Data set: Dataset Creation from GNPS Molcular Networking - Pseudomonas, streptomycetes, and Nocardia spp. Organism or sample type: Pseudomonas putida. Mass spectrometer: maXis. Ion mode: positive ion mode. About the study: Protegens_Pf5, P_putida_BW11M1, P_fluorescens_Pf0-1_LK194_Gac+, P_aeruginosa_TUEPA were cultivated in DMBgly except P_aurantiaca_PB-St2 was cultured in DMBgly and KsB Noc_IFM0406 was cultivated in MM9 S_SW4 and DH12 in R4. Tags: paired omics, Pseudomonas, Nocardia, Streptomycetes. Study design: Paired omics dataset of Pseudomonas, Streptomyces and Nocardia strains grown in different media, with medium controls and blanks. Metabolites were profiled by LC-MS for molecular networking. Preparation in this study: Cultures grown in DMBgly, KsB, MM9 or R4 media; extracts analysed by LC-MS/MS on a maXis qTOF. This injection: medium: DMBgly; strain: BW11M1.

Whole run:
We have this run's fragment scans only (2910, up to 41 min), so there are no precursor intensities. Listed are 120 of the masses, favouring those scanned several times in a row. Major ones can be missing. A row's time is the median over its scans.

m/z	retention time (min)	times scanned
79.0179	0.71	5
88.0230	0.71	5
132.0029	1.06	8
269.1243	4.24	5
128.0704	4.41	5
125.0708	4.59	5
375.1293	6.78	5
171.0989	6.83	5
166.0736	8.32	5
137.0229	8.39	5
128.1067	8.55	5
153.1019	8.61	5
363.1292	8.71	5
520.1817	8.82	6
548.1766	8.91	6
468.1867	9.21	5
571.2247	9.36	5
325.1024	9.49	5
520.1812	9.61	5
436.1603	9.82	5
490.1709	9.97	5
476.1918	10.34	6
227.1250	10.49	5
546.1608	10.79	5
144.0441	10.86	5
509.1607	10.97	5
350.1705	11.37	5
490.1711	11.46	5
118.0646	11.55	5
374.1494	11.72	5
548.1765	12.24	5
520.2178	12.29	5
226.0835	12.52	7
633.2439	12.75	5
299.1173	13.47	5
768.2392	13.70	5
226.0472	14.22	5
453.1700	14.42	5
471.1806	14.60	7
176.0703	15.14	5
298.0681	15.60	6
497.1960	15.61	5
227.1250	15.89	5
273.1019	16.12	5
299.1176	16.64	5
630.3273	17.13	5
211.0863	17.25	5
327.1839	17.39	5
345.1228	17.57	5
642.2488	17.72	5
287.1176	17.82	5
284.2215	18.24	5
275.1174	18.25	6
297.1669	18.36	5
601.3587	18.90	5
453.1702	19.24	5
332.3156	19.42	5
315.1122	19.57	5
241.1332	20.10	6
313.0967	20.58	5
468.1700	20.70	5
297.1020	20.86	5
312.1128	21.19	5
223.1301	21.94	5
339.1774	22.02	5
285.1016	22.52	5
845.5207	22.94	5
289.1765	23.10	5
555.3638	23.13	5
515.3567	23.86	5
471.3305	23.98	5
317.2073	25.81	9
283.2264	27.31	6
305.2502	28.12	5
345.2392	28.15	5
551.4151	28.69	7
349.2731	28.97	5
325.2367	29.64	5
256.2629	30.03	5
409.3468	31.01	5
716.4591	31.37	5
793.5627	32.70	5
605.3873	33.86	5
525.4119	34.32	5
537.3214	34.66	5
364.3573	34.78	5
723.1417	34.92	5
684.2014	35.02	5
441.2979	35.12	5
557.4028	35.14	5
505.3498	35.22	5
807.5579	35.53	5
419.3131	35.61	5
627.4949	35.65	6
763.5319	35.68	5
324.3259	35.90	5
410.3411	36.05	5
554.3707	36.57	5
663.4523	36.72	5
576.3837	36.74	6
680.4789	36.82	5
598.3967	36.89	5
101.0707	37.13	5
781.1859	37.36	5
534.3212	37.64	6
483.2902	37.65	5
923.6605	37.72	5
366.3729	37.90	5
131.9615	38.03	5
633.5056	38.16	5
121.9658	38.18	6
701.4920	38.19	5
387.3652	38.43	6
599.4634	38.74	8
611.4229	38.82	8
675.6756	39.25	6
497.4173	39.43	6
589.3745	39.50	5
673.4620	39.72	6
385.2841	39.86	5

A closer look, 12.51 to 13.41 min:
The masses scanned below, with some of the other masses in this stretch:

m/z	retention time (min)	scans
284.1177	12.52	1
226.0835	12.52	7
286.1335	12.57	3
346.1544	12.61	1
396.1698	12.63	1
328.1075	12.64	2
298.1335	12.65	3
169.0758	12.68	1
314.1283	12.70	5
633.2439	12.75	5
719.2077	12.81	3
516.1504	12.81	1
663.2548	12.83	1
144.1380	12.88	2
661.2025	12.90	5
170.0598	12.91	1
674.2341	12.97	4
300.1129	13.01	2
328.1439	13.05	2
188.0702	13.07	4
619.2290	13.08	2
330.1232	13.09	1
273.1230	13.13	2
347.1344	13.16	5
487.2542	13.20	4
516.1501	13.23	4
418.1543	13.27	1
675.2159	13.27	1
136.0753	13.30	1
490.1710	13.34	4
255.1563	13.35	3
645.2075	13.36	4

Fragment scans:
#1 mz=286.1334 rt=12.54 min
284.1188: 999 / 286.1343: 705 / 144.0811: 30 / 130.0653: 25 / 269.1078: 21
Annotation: Likely formula C19H15N3 ([M+H]+, ion C19H16N3+).

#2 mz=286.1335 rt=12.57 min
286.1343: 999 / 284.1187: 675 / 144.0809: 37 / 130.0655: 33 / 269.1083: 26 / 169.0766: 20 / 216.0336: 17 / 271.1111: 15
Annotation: Likely formula C19H15N3 ([M+H]+, ion C19H16N3+).

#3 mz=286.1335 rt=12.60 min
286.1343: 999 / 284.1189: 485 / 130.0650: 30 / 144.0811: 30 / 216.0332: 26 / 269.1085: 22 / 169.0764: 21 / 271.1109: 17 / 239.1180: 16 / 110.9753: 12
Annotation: Ion formula C19H16N3+; adduct and structure open.

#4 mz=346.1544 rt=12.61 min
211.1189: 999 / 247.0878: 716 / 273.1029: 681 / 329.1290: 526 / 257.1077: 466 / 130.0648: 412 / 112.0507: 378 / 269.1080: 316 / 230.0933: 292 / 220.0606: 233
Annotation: Neutral losses: NH3 to 329.1290. Fragments with one fitting formula: 130.0648 C9H8N+, 112.0507 C4H6N3O+.

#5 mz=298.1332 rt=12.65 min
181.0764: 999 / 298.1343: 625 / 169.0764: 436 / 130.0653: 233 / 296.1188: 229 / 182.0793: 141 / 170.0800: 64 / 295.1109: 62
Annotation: Likely formula C20H15N3 ([M+H]+, ion C20H16N3+).
Chance of each structure for C20H15N3 [M+H]+:
  1-(1H-indol-3-ylmethyl)-9H-pyrido[3,4-b]indole, c1ccc2c(Cc3nccc4c3[nH]c3ccccc34)c[nH]c2c1 (40%)
  3-[5-(1H-indol-3-yl)-1H-pyrrol-2-yl]-1H-indole, c1ccc2c(-c3ccc(-c4c[nH]c5ccccc45)[nH]3)c[nH]c2c1 (5%)
  4-(indol-1-ylmethyl)-3H-pyrrolo[2,3-c]quinoline, c1ccc2c(c1)ccn2Cc1nc2ccccc2c2cc[nH]c12 (4%)
  2-[4-(1H-indol-2-yl)-1H-pyrrol-3-yl]-1H-indole, c1ccc2[nH]c(-c3c[nH]cc3-c3cc4ccccc4[nH]3)cc2c1 (4%)
  something else (47%)
Peak formulas, by exact mass:
  m/z 130.0653 C9H8N+
  m/z 169.0764 C11H9N2+
  m/z 181.0764 C12H9N2+
  m/z 298.1343 C20H16N3+ (precursor)

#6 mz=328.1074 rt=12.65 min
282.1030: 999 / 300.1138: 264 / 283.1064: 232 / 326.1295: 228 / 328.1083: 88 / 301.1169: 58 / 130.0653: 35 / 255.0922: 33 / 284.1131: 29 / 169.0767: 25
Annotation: Likely formula C20H13N3O2 ([M+H]+, ion C20H14N3O2+).
Chance of each structure for C20H13N3O2 [M+H]+:
  1-(1H-indol-3-yl)-9H-pyrido[3,4-b]indole-3-carboxylic acid, O=C(O)c1cc2c([nH]c3ccccc32)c(-c2c[nH]c3ccccc23)n1 (45%)
  Bisindolylmaleimide, O=C1N=C(O)C(c2c[nH]c3ccccc23)=C1c1c[nH]c2ccccc12 (7%)
  5,8-diphenylpyrido[3,4-d]pyridazine-7-carboxylic acid, O=C(O)c1nc(-c2ccccc2)c2cnncc2c1-c1ccccc1 (5%)
  O=C1NC(O)c2c1c1c3ccccc3[nH]c1c1[nH]c3ccccc3c21 (3%)
  something else (40%)
Peak formulas, by exact mass:
  m/z 282.1030 C19H12N3+ (CH2O2 lost)
  m/z 300.1138 C19H14N3O+ (CO lost)
  m/z 328.1083 C20H14N3O2+ (precursor)

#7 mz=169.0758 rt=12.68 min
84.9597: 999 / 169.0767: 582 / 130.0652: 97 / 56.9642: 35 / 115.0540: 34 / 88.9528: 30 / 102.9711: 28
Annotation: Reads as calcium adduct ion (CaC5H13N4+).

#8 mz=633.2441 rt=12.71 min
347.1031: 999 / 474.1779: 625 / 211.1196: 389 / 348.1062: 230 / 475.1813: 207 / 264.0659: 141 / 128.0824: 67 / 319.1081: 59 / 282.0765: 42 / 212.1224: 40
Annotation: Candidate ion formulas, none certain: C26H41N4O12S+ 0.09. Fragments with one fitting formula: 128.0824 C5H10N3O+.

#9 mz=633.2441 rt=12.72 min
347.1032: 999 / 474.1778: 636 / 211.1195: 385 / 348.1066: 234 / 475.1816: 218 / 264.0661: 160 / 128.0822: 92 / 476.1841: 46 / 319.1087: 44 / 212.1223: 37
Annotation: Candidate ion formulas, none certain: C26H41N4O12S+ 0.09. Fragments with one fitting formula: 128.0822 C5H10N3O+.

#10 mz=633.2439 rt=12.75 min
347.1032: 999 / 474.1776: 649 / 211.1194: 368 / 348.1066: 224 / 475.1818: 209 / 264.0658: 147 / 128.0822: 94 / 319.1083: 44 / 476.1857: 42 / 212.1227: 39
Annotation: Candidate ion formulas, none certain: C26H41N4O12S+ 0.10. Fragments with one fitting formula: 128.0822 C5H10N3O+.

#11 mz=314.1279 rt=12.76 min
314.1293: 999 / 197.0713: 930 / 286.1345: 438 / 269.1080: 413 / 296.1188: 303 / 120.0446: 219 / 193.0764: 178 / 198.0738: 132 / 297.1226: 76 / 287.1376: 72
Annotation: Likely formula C20H15N3O ([M+H]+, ion C20H16N3O+).
Peak formulas, by exact mass:
  m/z 120.0446 C7H6NO+
  m/z 193.0764 C13H9N2+
  m/z 197.0713 C12H9N2O+
  m/z 269.1080 C19H13N2+ (CH3NO lost)
  m/z 286.1345 C19H16N3+ (CO lost)
  m/z 296.1188 C20H14N3+ (H2O lost)
  m/z 314.1293 C20H16N3O+ (precursor)

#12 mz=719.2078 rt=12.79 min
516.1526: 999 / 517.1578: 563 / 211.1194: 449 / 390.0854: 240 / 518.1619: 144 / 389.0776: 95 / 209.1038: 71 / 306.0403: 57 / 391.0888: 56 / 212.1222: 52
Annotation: Candidate ion formulas, none certain: C24H39N4O21+ 0.13.

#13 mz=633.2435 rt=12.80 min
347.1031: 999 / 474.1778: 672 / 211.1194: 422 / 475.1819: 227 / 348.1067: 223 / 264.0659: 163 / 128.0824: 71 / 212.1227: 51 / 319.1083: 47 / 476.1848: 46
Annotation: Candidate ion formulas, none certain: C26H41N4O12S+ 0.09. Fragments with one fitting formula: 128.0824 C5H10N3O+.

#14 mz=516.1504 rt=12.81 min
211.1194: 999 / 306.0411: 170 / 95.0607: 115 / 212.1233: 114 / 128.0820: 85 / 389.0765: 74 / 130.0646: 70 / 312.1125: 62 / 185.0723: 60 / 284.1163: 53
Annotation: Fragments with one fitting formula: 128.0820 C5H10N3O+, 95.0607 C5H7N2+.

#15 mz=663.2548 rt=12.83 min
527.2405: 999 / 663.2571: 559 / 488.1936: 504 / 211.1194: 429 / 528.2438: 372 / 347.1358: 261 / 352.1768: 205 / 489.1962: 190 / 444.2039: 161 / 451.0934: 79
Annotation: Candidate ion formulas, none certain: C27H43N4O13S+ 0.08.

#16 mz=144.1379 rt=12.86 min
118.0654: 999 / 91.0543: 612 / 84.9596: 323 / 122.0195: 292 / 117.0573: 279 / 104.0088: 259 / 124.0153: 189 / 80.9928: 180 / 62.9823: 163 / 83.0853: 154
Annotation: Likely formula C8H17NO ([M+H]+, ion C8H18NO+). Much of the strong signal is not assigned to this ion.

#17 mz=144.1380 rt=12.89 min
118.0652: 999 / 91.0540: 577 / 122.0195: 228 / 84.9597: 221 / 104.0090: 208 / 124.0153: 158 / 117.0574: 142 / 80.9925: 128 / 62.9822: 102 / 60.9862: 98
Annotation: Ion formula probably C8H18NO+. Much of the strong signal is not assigned to this ion.

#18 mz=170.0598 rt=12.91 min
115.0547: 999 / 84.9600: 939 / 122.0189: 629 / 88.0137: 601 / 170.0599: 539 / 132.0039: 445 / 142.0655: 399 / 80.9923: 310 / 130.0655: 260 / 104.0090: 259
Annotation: Likely formula C11H7NO ([M+H]+, ion C11H8NO+). Much of the strong signal is not assigned to this ion.

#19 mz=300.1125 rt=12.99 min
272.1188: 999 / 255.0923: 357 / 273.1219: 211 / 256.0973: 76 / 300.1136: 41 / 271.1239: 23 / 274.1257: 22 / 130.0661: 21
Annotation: Candidate ion formulas, none certain: C19H14N3O+ 0.91. The first would be C19H13N3O as [M+H]+. If C19H14N3O+: assigned ions: 272.1188 C18H14N3+, 255.0923 C18H11N2+. Neutral losses: CO to 272.1188, CH3NO to 255.0923.

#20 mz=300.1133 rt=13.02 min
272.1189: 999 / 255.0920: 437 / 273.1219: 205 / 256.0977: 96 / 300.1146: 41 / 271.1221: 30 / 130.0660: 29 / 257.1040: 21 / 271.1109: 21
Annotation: Candidate ion formulas, none certain: C19H14N3O+ 0.27. Neutral losses: CO to 272.1189, CH3NO to 255.0920.

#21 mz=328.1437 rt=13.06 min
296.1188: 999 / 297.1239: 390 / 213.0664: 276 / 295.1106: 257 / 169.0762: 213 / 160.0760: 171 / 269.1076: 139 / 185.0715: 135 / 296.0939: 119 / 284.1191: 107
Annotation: Likely formula C21H17N3O ([M+H]+, ion C21H18N3O+).
Peak formulas, by exact mass:
  m/z 160.0760 C10H10NO+
  m/z 169.0762 C11H9N2+
  m/z 185.0715 C11H9N2O+
  m/z 269.1076 C19H13N2+ (C2H5NO lost)
  m/z 284.1191 C19H14N3+ (C2H4O lost)
  m/z 295.1106 C20H13N3+•
  m/z 296.0939 C20H12N2O+•
  m/z 296.1188 C20H14N3+ (CH4O lost)

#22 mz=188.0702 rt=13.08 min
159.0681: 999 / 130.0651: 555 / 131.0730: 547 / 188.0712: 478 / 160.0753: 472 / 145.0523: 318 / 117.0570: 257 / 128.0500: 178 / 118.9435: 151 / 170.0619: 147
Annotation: Ion formula C11H10NO2+; adduct and structure open.
Peak formulas, by exact mass:
  m/z 117.0570 C8H7N+•
  m/z 128.0500 C9H6N+ (C2H4O2 lost)
  m/z 130.0651 C9H8N+ (C2H2O2 lost)
  m/z 131.0730 C9H9N+•
  m/z 145.0523 C9H7NO+•
  m/z 159.0681 C10H9NO+•
  m/z 160.0753 C10H10NO+ (CO lost)
  m/z 188.0712 C11H10NO2+ (precursor)

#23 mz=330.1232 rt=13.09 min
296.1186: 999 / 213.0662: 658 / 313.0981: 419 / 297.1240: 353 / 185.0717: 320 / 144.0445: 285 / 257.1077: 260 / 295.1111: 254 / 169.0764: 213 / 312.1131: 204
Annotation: Likely formula C20H15N3O2 ([M+H]+, ion C20H16N3O2+).
Chance of each structure for C20H15N3O2 [M+H]+:
  3,4-bis(1H-indol-3-yl)-1H-pyrrole-2,5-diol, Oc1[nH]c(O)c(-c2c[nH]c3ccccc23)c1-c1c[nH]c2ccccc12 (41%)
  Oc1[nH]c(-c2c[nH]c3ccccc23)cc1C1=c2ccccc2=NC1O (6%)
  2-hydroxy-3,4-bis(1H-indol-2-yl)-1,2-dihydropyrrol-5-one, O=C1NC(O)C(c2cc3ccccc3[nH]2)=C1c1cc2ccccc2[nH]1 (6%)
  something else (47%)
Peak formulas, by exact mass:
  m/z 144.0445 C9H6NO+
  m/z 169.0764 C11H9N2+
  m/z 185.0717 C11H9N2O+
  m/z 213.0662 C12H9N2O2+
  m/z 257.1077 C18H13N2+ (C2H3NO2 lost)
  m/z 295.1111 C20H13N3+•
  m/z 312.1131 C20H14N3O+ (H2O lost)
  m/z 313.0981 C20H13N2O2+ (NH3 lost)

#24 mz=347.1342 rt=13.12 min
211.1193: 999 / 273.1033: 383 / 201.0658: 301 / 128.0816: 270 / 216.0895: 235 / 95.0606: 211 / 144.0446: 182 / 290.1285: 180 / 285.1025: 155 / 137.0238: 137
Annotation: Likely formula C16H18N4O5 ([M+H]+, ion C16H19N4O5+).
Chance of each structure for C16H18N4O5 [M+H]+:
  CC1OC(c2cccc(O)c2O)=NC1C(=O)N(O)CCc1c[nH]cn1 (10%)
  OPV, CC1ON(CCc2cnc[nH]2)C(=O)C1NC(=O)c1cccc(O)c1O (10%)
  something else (80%)
Peak formulas, by exact mass:
  m/z 95.0606 C5H7N2+
  m/z 128.0816 C5H10N3O+
  m/z 137.0238 C7H5O3+
  m/z 144.0446 C9H6NO+
  m/z 201.0658 C11H9N2O2+
  m/z 211.1193 C9H15N4O2+
  m/z 216.0895 C12H12N2O2+•

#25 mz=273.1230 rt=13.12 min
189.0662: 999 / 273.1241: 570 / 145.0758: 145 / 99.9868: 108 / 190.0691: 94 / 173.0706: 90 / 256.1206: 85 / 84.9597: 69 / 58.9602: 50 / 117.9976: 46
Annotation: Ion formula C15H17N2O3+; adduct and structure open.
Peak formulas, by exact mass:
  m/z 145.0758 C9H9N2+
  m/z 173.0706 C10H9N2O+
  m/z 189.0662 C10H9N2O2+ (C5H8O lost)

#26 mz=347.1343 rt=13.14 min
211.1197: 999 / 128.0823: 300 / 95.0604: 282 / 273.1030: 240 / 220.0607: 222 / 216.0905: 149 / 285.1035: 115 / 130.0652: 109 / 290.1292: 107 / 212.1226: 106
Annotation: [M+H]+ of C16H18N4O5; a weak lead is CC1OC(c2cccc(O)c2O)=NC1C(=O)N(O)CCc1c[nH]cn1 or something close to it.
Chance of each structure for C16H18N4O5 [M+H]+:
  CC1OC(c2cccc(O)c2O)=NC1C(=O)N(O)CCc1c[nH]cn1 (10%)
  OPV, CC1ON(CCc2cnc[nH]2)C(=O)C1NC(=O)c1cccc(O)c1O (10%)
  something else (80%)
Peak formulas, by exact mass:
  m/z 95.0604 C5H7N2+
  m/z 128.0823 C5H10N3O+
  m/z 130.0652 C9H8N+
  m/z 211.1197 C9H15N4O2+
  m/z 216.0905 C12H12N2O2+•
  m/z 220.0607 C11H10NO4+

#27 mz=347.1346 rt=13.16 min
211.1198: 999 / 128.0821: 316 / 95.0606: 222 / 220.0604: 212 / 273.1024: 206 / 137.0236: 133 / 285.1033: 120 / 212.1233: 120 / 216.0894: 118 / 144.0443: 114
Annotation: [M+H]+ of C16H18N4O5; a weak lead is CC1OC(c2cccc(O)c2O)=NC1C(=O)N(O)CCc1c[nH]cn1 or something close to it.
Chance of each structure for C16H18N4O5 [M+H]+:
  CC1OC(c2cccc(O)c2O)=NC1C(=O)N(O)CCc1c[nH]cn1 (10%)
  OPV, CC1ON(CCc2cnc[nH]2)C(=O)C1NC(=O)c1cccc(O)c1O (10%)
  something else (80%)
Peak formulas, by exact mass:
  m/z 95.0606 C5H7N2+
  m/z 128.0821 C5H10N3O+
  m/z 137.0236 C7H5O3+
  m/z 144.0443 C9H6NO+
  m/z 211.1198 C9H15N4O2+
  m/z 216.0894 C12H12N2O2+•
  m/z 220.0604 C11H10NO4+

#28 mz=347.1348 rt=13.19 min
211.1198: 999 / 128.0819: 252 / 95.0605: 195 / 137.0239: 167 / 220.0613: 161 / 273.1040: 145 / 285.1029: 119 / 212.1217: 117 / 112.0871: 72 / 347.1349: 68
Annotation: Likely formula C16H18N4O5 ([M+H]+, ion C16H19N4O5+).
Peak formulas, by exact mass:
  m/z 95.0605 C5H7N2+
  m/z 112.0871 C5H10N3+
  m/z 128.0819 C5H10N3O+
  m/z 137.0239 C7H5O3+
  m/z 211.1198 C9H15N4O2+
  m/z 220.0613 C11H10NO4+
  m/z 347.1349 C16H19N4O5+ (precursor)

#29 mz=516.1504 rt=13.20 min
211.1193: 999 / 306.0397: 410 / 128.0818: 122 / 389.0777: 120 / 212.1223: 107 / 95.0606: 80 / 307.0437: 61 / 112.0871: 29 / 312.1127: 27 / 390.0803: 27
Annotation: Candidate ion formulas, none certain: C21H27N5NaO7S+ 0.15. Fragments with one fitting formula: 128.0818 C5H10N3O+, 95.0606 C5H7N2+.

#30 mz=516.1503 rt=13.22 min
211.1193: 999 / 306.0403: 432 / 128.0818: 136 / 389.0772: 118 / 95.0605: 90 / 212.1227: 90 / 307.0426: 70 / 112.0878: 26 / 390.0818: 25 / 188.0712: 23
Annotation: Fragments with one fitting formula: 128.0818 C5H10N3O+, 95.0605 C5H7N2+.

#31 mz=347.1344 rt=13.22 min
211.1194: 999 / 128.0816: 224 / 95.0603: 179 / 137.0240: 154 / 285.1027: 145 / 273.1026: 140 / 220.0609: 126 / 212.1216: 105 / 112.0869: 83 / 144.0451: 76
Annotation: Likely formula C16H18N4O5 ([M+H]+, ion C16H19N4O5+).
Peak formulas, by exact mass:
  m/z 95.0603 C5H7N2+
  m/z 112.0869 C5H10N3+
  m/z 128.0816 C5H10N3O+
  m/z 137.0240 C7H5O3+
  m/z 144.0451 C9H6NO+
  m/z 211.1194 C9H15N4O2+
  m/z 220.0609 C11H10NO4+

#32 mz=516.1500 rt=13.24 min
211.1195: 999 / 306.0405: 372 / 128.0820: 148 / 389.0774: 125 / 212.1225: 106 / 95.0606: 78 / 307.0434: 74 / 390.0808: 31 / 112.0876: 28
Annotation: Fragments with one fitting formula: 128.0820 C5H10N3O+, 95.0606 C5H7N2+.

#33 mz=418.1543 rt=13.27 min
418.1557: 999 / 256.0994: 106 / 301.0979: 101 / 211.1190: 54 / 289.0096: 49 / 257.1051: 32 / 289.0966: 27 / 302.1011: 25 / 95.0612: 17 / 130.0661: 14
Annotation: Likely formula C27H19N3O2 ([M+H]+, ion C27H20N3O2+).
Chance of each structure for C27H19N3O2 [M+H]+:
  1-benzyl-3,4-bis(1H-indol-3-yl)pyrrole-2,5-dione, O=C1C(c2c[nH]c3ccccc23)=C(c2c[nH]c3ccccc23)C(=O)N1Cc1ccccc1 (38%)
  Cn1cc(C2=C(c3c[nH]c4ccccc34)C(=O)N(c3ccccc3)C2=O)c2ccccc21 (7%)
  something else (55%)
Peak formulas, by exact mass:
  m/z 95.0612 C5H7N2+
  m/z 130.0661 C9H8N+
  m/z 256.0994 C18H12N2+•
  m/z 289.0966 C18H13N2O2+
  m/z 301.0979 C19H13N2O2+
  m/z 418.1557 C27H20N3O2+ (precursor)

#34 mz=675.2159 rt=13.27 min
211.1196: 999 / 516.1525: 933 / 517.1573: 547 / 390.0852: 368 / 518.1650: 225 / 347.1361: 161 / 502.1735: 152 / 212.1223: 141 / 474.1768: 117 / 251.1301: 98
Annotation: Candidate ion formulas, none certain: C27H39N4O14S+ 0.20.

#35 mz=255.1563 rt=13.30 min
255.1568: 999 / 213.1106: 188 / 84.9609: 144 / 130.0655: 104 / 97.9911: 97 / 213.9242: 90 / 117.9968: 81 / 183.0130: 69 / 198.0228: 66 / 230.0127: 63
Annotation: Ion formula probably C12H24NaO4+. This scan alone may not settle the call.

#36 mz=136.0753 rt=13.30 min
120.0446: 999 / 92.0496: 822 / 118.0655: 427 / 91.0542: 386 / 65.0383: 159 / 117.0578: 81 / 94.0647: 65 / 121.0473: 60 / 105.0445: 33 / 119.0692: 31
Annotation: Ion formula C8H10NO+; adduct and structure open.
Peak formulas, by exact mass:
  m/z 65.0383 C5H5+ (C3H5NO lost)
  m/z 91.0542 C7H7+ (CH3NO lost)
  m/z 92.0496 C6H6N+ (C2H4O lost)
  m/z 94.0647 C6H8N+ (C2H2O lost)
  m/z 118.0655 C8H8N+ (H2O lost)
  m/z 120.0446 C7H6NO+ (CH4 lost)

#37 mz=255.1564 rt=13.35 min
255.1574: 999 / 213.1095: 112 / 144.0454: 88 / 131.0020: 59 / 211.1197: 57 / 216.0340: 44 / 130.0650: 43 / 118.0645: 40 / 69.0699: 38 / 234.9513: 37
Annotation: Ion formula probably C12H24NaO4+. This scan alone may not settle the call.

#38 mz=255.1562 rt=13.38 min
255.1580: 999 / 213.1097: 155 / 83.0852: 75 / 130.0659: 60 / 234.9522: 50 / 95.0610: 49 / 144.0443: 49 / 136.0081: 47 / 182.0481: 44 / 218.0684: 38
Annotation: Ion formula probably C12H24NaO4+. This scan alone may not settle the call.

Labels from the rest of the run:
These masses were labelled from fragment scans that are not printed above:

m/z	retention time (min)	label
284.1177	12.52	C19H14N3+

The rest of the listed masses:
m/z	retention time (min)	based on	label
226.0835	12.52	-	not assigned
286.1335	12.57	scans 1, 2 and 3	probably C19H15N3 [M+H]+
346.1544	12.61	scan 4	not assigned
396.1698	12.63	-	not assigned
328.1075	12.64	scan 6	probably C20H13N3O2 [M+H]+
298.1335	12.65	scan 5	probably C20H15N3 [M+H]+
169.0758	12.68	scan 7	probably a calcium adduct ion
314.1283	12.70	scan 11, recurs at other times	probably C20H15N3O [M+H]+ (perhaps background, or a peak's tail)
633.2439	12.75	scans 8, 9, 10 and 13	not assigned
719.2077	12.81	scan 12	not assigned
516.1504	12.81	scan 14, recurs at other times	not assigned (perhaps background, or a peak's tail)
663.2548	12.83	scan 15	not assigned
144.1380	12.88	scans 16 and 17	probably C8H17NO [M+H]+ (the spectrum may be mixed)
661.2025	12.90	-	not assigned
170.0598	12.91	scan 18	probably C11H7NO [M+H]+ (the spectrum may be mixed)
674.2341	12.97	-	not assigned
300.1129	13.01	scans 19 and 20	not assigned
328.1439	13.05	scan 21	probably C21H17N3O [M+H]+
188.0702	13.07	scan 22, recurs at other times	C11H10NO2+ (perhaps background, or a peak's tail)
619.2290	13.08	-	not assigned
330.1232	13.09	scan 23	probably C20H15N3O2 [M+H]+
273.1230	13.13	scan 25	C15H17N2O3+
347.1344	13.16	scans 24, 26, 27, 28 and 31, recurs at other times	tentatively CC1OC(c2cccc(O)c2O)=NC1C(=O)N(O)CCc1c[nH]cn1 or an isomer, C16H18N4O5 [M+H]+ (perhaps background, or a peak's tail)
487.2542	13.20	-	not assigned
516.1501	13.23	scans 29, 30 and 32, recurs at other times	not assigned (perhaps background, or a peak's tail)
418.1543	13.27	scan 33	probably C27H19N3O2 [M+H]+
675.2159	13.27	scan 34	not assigned
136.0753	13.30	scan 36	C8H10NO+
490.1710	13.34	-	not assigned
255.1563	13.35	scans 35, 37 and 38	tentatively C12H24NaO4+
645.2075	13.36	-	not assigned